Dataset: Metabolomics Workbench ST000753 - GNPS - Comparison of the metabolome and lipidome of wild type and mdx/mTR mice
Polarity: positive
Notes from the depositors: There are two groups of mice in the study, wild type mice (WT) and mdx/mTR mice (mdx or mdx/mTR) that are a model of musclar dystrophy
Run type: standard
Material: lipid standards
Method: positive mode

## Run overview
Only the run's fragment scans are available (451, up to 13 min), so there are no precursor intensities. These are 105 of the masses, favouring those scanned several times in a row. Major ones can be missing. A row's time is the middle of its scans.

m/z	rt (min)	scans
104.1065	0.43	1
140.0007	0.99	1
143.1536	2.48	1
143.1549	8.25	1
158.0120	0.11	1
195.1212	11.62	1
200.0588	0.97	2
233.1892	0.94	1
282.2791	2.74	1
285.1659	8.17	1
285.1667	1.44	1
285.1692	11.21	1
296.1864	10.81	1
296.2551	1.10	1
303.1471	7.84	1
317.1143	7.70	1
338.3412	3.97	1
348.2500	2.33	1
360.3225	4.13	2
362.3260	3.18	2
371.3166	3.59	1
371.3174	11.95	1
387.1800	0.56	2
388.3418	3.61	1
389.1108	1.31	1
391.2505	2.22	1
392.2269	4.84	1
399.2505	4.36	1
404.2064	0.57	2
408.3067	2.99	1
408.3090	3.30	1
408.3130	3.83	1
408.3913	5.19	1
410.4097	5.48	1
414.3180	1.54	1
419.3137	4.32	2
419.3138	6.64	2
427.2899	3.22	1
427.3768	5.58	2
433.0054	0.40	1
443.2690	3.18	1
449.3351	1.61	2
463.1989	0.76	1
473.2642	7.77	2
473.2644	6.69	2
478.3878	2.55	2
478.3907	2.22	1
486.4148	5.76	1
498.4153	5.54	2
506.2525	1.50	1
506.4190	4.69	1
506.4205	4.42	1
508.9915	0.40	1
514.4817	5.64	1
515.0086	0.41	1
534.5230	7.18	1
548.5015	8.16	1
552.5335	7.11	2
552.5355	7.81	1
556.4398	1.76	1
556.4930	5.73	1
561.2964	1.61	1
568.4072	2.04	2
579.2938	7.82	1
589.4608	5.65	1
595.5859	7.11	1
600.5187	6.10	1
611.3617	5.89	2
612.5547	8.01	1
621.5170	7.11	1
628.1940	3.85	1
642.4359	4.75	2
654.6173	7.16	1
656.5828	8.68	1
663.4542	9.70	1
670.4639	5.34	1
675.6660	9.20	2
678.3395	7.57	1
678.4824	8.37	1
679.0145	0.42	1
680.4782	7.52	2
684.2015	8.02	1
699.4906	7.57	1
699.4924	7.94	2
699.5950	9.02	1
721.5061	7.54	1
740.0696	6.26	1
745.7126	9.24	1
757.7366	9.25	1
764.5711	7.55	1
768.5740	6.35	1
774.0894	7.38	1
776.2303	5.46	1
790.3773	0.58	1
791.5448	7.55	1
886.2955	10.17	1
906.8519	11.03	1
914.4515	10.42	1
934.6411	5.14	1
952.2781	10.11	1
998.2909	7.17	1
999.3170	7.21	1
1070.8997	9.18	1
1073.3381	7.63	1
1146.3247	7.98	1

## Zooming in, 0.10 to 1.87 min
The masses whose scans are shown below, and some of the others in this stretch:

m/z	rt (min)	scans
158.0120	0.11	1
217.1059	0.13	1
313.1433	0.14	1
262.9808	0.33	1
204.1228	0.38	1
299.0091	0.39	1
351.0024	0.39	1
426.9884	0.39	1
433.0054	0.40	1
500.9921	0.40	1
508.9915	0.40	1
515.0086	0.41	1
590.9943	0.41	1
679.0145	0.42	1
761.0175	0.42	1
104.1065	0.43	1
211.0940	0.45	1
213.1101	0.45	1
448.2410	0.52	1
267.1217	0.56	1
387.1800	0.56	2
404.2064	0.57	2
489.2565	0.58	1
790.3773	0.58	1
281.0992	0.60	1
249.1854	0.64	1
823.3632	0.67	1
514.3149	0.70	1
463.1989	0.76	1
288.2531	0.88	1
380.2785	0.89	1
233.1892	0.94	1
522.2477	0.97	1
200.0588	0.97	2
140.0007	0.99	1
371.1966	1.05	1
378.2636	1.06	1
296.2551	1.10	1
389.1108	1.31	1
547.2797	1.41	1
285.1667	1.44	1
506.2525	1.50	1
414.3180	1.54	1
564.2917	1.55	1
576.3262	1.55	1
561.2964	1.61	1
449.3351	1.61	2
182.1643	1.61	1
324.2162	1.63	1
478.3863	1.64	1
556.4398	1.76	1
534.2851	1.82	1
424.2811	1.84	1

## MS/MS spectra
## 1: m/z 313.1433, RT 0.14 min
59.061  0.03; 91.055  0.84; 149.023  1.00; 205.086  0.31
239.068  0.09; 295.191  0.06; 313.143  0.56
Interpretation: Likely Benzyl butyl phthalate, CCCCOC(=O)c1ccccc1C(=O)OCc1ccccc1 or a close isomer (C19H20O4, [M+H]+). Estimated probability 0.81. Likely class: Benzene and substituted derivatives.
Assigned peaks:
  91.055 C7H7+
  149.023 C8H5O3+
  205.086 C12H13O3+
  313.143 C19H21O4+ (precursor)
Possible structures for C19H20O4 [M+H]+ (probability):
  Benzyl butyl phthalate, CCCCOC(=O)c1ccccc1C(=O)OCc1ccccc1, p=45%
  other, p=55%

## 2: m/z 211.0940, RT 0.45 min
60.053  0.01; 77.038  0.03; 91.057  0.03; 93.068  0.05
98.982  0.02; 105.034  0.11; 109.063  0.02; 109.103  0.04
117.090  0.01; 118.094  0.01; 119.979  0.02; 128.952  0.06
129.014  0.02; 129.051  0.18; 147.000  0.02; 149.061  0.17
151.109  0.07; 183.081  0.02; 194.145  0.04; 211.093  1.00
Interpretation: Ion formula probably C9H16NaO4+. Estimated probability 0.56.
Assigned peaks:
  77.038 C6H5+
  105.034 C7H5O+
  109.063 C5H10NaO+
  117.090 C6H13O2+
  129.014 C3H6NaO4+
  129.051 C4H10NaO3+
  211.093 C9H16NaO4+ (precursor)

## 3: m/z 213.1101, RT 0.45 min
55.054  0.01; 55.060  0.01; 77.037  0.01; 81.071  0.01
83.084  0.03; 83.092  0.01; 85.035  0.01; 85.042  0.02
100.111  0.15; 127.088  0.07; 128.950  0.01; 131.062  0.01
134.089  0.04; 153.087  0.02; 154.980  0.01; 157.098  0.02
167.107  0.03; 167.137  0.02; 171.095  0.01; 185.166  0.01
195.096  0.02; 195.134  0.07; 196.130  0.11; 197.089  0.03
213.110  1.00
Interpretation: Small ions: 55.054 C4H7+. No formula scored well. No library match.

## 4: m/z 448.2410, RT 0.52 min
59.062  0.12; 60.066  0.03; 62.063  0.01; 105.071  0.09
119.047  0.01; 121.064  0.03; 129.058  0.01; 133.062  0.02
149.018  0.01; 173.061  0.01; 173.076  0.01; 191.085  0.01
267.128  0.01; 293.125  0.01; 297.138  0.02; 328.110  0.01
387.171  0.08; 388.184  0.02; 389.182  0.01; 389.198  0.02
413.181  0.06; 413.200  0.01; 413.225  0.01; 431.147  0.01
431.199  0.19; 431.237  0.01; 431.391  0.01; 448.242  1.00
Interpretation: Small ions: 105.071 C8H9+, 59.062 C2H7N2+. No formula scored well. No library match.

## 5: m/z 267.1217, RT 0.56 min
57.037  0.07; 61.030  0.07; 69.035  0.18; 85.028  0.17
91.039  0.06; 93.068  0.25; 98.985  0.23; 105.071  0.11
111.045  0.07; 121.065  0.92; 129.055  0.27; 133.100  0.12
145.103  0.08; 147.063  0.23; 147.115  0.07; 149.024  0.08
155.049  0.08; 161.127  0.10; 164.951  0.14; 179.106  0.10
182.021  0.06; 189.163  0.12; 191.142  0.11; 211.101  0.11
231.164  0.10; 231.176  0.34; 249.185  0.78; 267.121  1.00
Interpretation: Ion formula probably C12H20NaO5+. This spectrum alone may not be enough to confirm it. Estimated probability 0.72.
Assigned peaks:
  61.030 C2H5O2+
  69.035 C4H5O+
  85.028 C4H5O2+
  91.039 C3H7O3+
  105.071 C8H9+
  121.065 C8H9O+
  129.055 C6H9O3+
  133.100 C10H13+
  179.106 C11H15O2+
  267.121 C12H20NaO5+ (precursor)

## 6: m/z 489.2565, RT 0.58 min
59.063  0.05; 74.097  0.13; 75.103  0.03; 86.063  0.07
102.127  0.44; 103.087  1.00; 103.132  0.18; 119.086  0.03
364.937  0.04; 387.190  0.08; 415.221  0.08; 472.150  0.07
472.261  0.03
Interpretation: Small ions: 103.087 C4H11N2O+, 102.127 C6H16N+, 74.097 C4H12N+. No formula scored well. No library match.

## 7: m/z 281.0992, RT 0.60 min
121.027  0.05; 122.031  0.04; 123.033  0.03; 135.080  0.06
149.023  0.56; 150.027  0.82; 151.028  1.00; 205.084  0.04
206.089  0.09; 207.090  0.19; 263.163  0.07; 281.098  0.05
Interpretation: Candidate ion formulas, none certain: C10H21N2O3S2+, score 0.16. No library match.

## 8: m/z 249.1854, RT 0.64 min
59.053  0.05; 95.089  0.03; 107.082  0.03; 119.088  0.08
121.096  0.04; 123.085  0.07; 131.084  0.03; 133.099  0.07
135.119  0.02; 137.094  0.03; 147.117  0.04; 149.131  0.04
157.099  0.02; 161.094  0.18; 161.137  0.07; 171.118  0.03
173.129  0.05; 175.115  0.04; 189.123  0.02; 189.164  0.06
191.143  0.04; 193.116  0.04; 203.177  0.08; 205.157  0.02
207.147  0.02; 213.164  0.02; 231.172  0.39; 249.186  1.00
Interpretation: Ion formula probably C16H25O2+. This scan alone may not settle the call.

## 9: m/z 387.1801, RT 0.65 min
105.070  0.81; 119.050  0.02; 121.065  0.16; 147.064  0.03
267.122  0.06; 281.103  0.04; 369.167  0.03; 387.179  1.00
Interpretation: The ion is C22H27O6+. Estimated probability 0.99.
Assigned peaks:
  105.070 C8H9+
  121.065 C8H9O+
  267.122 C14H19O5+
  281.103 C14H17O6+
  369.167 C22H25O5+
  387.179 C22H27O6+ (precursor)

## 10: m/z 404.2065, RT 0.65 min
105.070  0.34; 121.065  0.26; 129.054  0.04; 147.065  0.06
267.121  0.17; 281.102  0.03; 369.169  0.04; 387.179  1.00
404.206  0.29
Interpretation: C22H30NO6+; most likely C22H26O6 as [M+NH4]+. No structure assigned. Estimated probability 0.99.
Assigned peaks:
  105.070 C8H9+
  121.065 C8H9O+
  129.054 C6H9O3+
  147.065 C6H11O4+
  267.121 C14H19O5+
  387.179 C22H27O6+
  404.206 C22H30NO6+ (precursor)
Possible structures for C22H26O6 [M+NH4]+ (probability):
  Cc1ccc(C2OC3COC(c4ccc(C)cc4)OC3C(C(O)CO)O2)cc1, p=47%
  Cc1cccc(C2OC3COC(c4cccc(C)c4)OC3C(C(O)CO)O2)c1, p=6%
  Cc1ccccc1C1OC2COC(c3ccccc3C)OC2C(C(O)CO)O1, p=5%
  Cc1ccc(C2OCC(C3OC(c4ccc(C)cc4)OC3C(O)CO)O2)cc1, p=4%
  other, p=38%

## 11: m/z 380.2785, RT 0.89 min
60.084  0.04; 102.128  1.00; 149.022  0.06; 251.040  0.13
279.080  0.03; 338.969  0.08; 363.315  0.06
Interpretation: Small ions: 102.128 C6H16N+. Candidate ion formulas, none certain: C22H38NO4+, score 0.33. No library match.

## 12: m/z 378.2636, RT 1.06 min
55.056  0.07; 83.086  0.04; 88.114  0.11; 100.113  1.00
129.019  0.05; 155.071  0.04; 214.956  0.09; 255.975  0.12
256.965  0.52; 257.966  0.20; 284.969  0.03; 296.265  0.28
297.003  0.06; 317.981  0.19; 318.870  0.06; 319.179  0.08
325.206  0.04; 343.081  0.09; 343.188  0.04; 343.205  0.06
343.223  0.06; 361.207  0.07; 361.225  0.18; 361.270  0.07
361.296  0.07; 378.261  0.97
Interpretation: Ion formula probably C22H36NO4+.

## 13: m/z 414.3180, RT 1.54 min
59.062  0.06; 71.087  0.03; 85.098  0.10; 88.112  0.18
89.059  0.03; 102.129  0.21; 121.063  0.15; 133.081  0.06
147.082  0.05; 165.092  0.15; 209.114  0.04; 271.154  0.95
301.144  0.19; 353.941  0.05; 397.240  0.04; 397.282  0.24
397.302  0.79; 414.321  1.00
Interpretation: Ion formula probably C23H44NO5+. This scan alone may not settle the call.

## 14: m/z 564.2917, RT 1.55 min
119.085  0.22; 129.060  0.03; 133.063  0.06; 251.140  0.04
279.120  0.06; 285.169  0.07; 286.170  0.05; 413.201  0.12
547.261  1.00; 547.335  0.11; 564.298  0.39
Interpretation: Ion formula probably C33H42NO7+. This scan alone may not settle the call.

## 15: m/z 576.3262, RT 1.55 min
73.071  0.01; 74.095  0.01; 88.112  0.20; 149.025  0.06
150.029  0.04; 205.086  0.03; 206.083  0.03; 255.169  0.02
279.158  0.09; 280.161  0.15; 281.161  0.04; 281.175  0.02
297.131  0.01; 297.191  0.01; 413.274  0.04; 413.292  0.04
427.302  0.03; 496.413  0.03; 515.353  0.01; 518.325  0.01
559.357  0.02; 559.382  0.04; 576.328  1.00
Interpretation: Small ions: 88.112 C5H14N+, 74.095 C4H12N+. No formula scored well. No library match.

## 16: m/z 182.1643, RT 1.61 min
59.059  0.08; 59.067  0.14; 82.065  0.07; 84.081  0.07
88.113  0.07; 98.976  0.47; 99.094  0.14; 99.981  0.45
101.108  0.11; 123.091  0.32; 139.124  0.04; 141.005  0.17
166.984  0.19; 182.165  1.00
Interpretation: Ion formula probably C10H20N3+. This spectrum alone may not be enough to confirm it.

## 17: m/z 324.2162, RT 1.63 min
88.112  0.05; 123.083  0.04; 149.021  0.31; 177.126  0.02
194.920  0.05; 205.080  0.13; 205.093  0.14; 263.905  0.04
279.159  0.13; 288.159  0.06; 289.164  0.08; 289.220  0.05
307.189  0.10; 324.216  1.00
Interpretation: Losses from the precursor: NH3 to 307.189, C2H7N to 279.159. Small ions: 88.112 C5H14N+. No formula scored well. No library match.

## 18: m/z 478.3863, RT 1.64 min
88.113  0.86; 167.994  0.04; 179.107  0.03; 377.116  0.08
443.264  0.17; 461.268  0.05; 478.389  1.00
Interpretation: Small ions: 88.113 C5H14N+. Candidate ion formulas, none certain: C29H52NO4+, score 0.30. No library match.

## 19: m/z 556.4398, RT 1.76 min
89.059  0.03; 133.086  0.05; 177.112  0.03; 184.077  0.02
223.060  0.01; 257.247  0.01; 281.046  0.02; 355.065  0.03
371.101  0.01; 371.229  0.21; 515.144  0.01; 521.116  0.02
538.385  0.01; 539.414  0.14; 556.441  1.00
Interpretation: Tentatively Octaethylene glycol monododecyl ether, CCCCCCCCCCCCOCCOCCOCCOCCOCCOCCOCCOCCO or a related isomer (C28H58O9, [M+NH4]+). Estimated probability 0.68. Likely class: Organooxygen compounds.
Assigned peaks:
  89.059 C4H9O2+
  133.086 C6H13O3+
  177.112 C8H17O4+
  371.229 C16H35O9+
  539.414 C28H59O9+
  556.441 C28H62NO9+ (precursor)

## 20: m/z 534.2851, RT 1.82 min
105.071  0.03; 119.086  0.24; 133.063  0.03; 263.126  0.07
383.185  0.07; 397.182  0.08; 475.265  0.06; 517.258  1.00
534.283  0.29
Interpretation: Losses from the precursor: NH3 to 517.258. Small ions: 119.086 C9H11+. No formula scored well. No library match.

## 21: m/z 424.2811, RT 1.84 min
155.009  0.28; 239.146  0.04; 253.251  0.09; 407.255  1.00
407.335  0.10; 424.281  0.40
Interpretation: Losses from the precursor: NH3 to 407.255. Candidate ion formulas, none certain: C22H38N3O5+, score 0.69; C20H43NO6P+, score 0.30. Under C22H38N3O5+: assigned ions: 407.255 C22H35N2O5+, 253.251 C17H33O+, 155.009 C5H3N2O4+. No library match.

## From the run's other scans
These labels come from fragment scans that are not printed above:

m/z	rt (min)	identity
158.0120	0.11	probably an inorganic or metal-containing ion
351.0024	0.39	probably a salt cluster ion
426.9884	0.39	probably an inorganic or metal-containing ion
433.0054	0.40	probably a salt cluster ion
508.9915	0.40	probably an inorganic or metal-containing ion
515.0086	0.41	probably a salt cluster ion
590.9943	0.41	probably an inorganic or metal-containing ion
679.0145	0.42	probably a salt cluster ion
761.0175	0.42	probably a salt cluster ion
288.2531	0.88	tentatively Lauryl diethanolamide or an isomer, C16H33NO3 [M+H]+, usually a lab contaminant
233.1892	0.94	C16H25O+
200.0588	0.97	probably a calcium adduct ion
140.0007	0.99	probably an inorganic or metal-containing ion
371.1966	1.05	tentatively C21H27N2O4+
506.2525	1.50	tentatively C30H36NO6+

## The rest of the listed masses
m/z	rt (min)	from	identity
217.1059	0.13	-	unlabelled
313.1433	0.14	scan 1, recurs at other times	likely Benzyl butyl phthalate or an isomer, C19H20O4 [M+H]+, usually a lab contaminant (perhaps background, or a peak's tail)
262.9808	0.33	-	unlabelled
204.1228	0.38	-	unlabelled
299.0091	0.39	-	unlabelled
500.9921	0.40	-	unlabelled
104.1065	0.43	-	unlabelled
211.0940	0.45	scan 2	tentatively C9H16NaO4+
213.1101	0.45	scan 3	unlabelled
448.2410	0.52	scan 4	unlabelled
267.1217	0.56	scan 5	tentatively C12H20NaO5+
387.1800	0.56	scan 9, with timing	probably [M+H]+ of the molecule that gives 404.2064 (C22H26O6)
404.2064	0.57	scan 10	probably C22H26O6 [M+NH4]+
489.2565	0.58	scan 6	unlabelled
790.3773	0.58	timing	probably [2M+NH4]+ of the molecule that gives 404.2064 (C22H26O6)
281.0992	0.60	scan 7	unlabelled
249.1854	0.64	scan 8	tentatively C16H25O2+
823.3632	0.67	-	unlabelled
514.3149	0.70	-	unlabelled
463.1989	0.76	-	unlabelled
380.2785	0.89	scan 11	unlabelled
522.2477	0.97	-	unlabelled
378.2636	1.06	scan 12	tentatively C22H36NO4+
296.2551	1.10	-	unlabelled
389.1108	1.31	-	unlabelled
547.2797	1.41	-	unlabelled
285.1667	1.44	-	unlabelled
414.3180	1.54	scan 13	tentatively C23H44NO5+
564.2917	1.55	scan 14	tentatively C33H42NO7+
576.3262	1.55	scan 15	unlabelled
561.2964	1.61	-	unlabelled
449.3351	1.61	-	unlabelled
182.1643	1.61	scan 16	tentatively C10H20N3+
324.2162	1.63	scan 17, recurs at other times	unlabelled (perhaps background, or a peak's tail)
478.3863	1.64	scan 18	unlabelled
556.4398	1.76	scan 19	tentatively Octaethylene glycol monododecyl ether or an isomer, C28H58O9 [M+NH4]+, usually a lab contaminant
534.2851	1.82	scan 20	unlabelled
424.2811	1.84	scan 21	unlabelled

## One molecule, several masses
- At 0.57 min, 3 masses probably come from one molecule, C22H26O6: 404.2064 [M+NH4]+, 387.1800 [M+H]+ and 790.3773 [2M+NH4]+.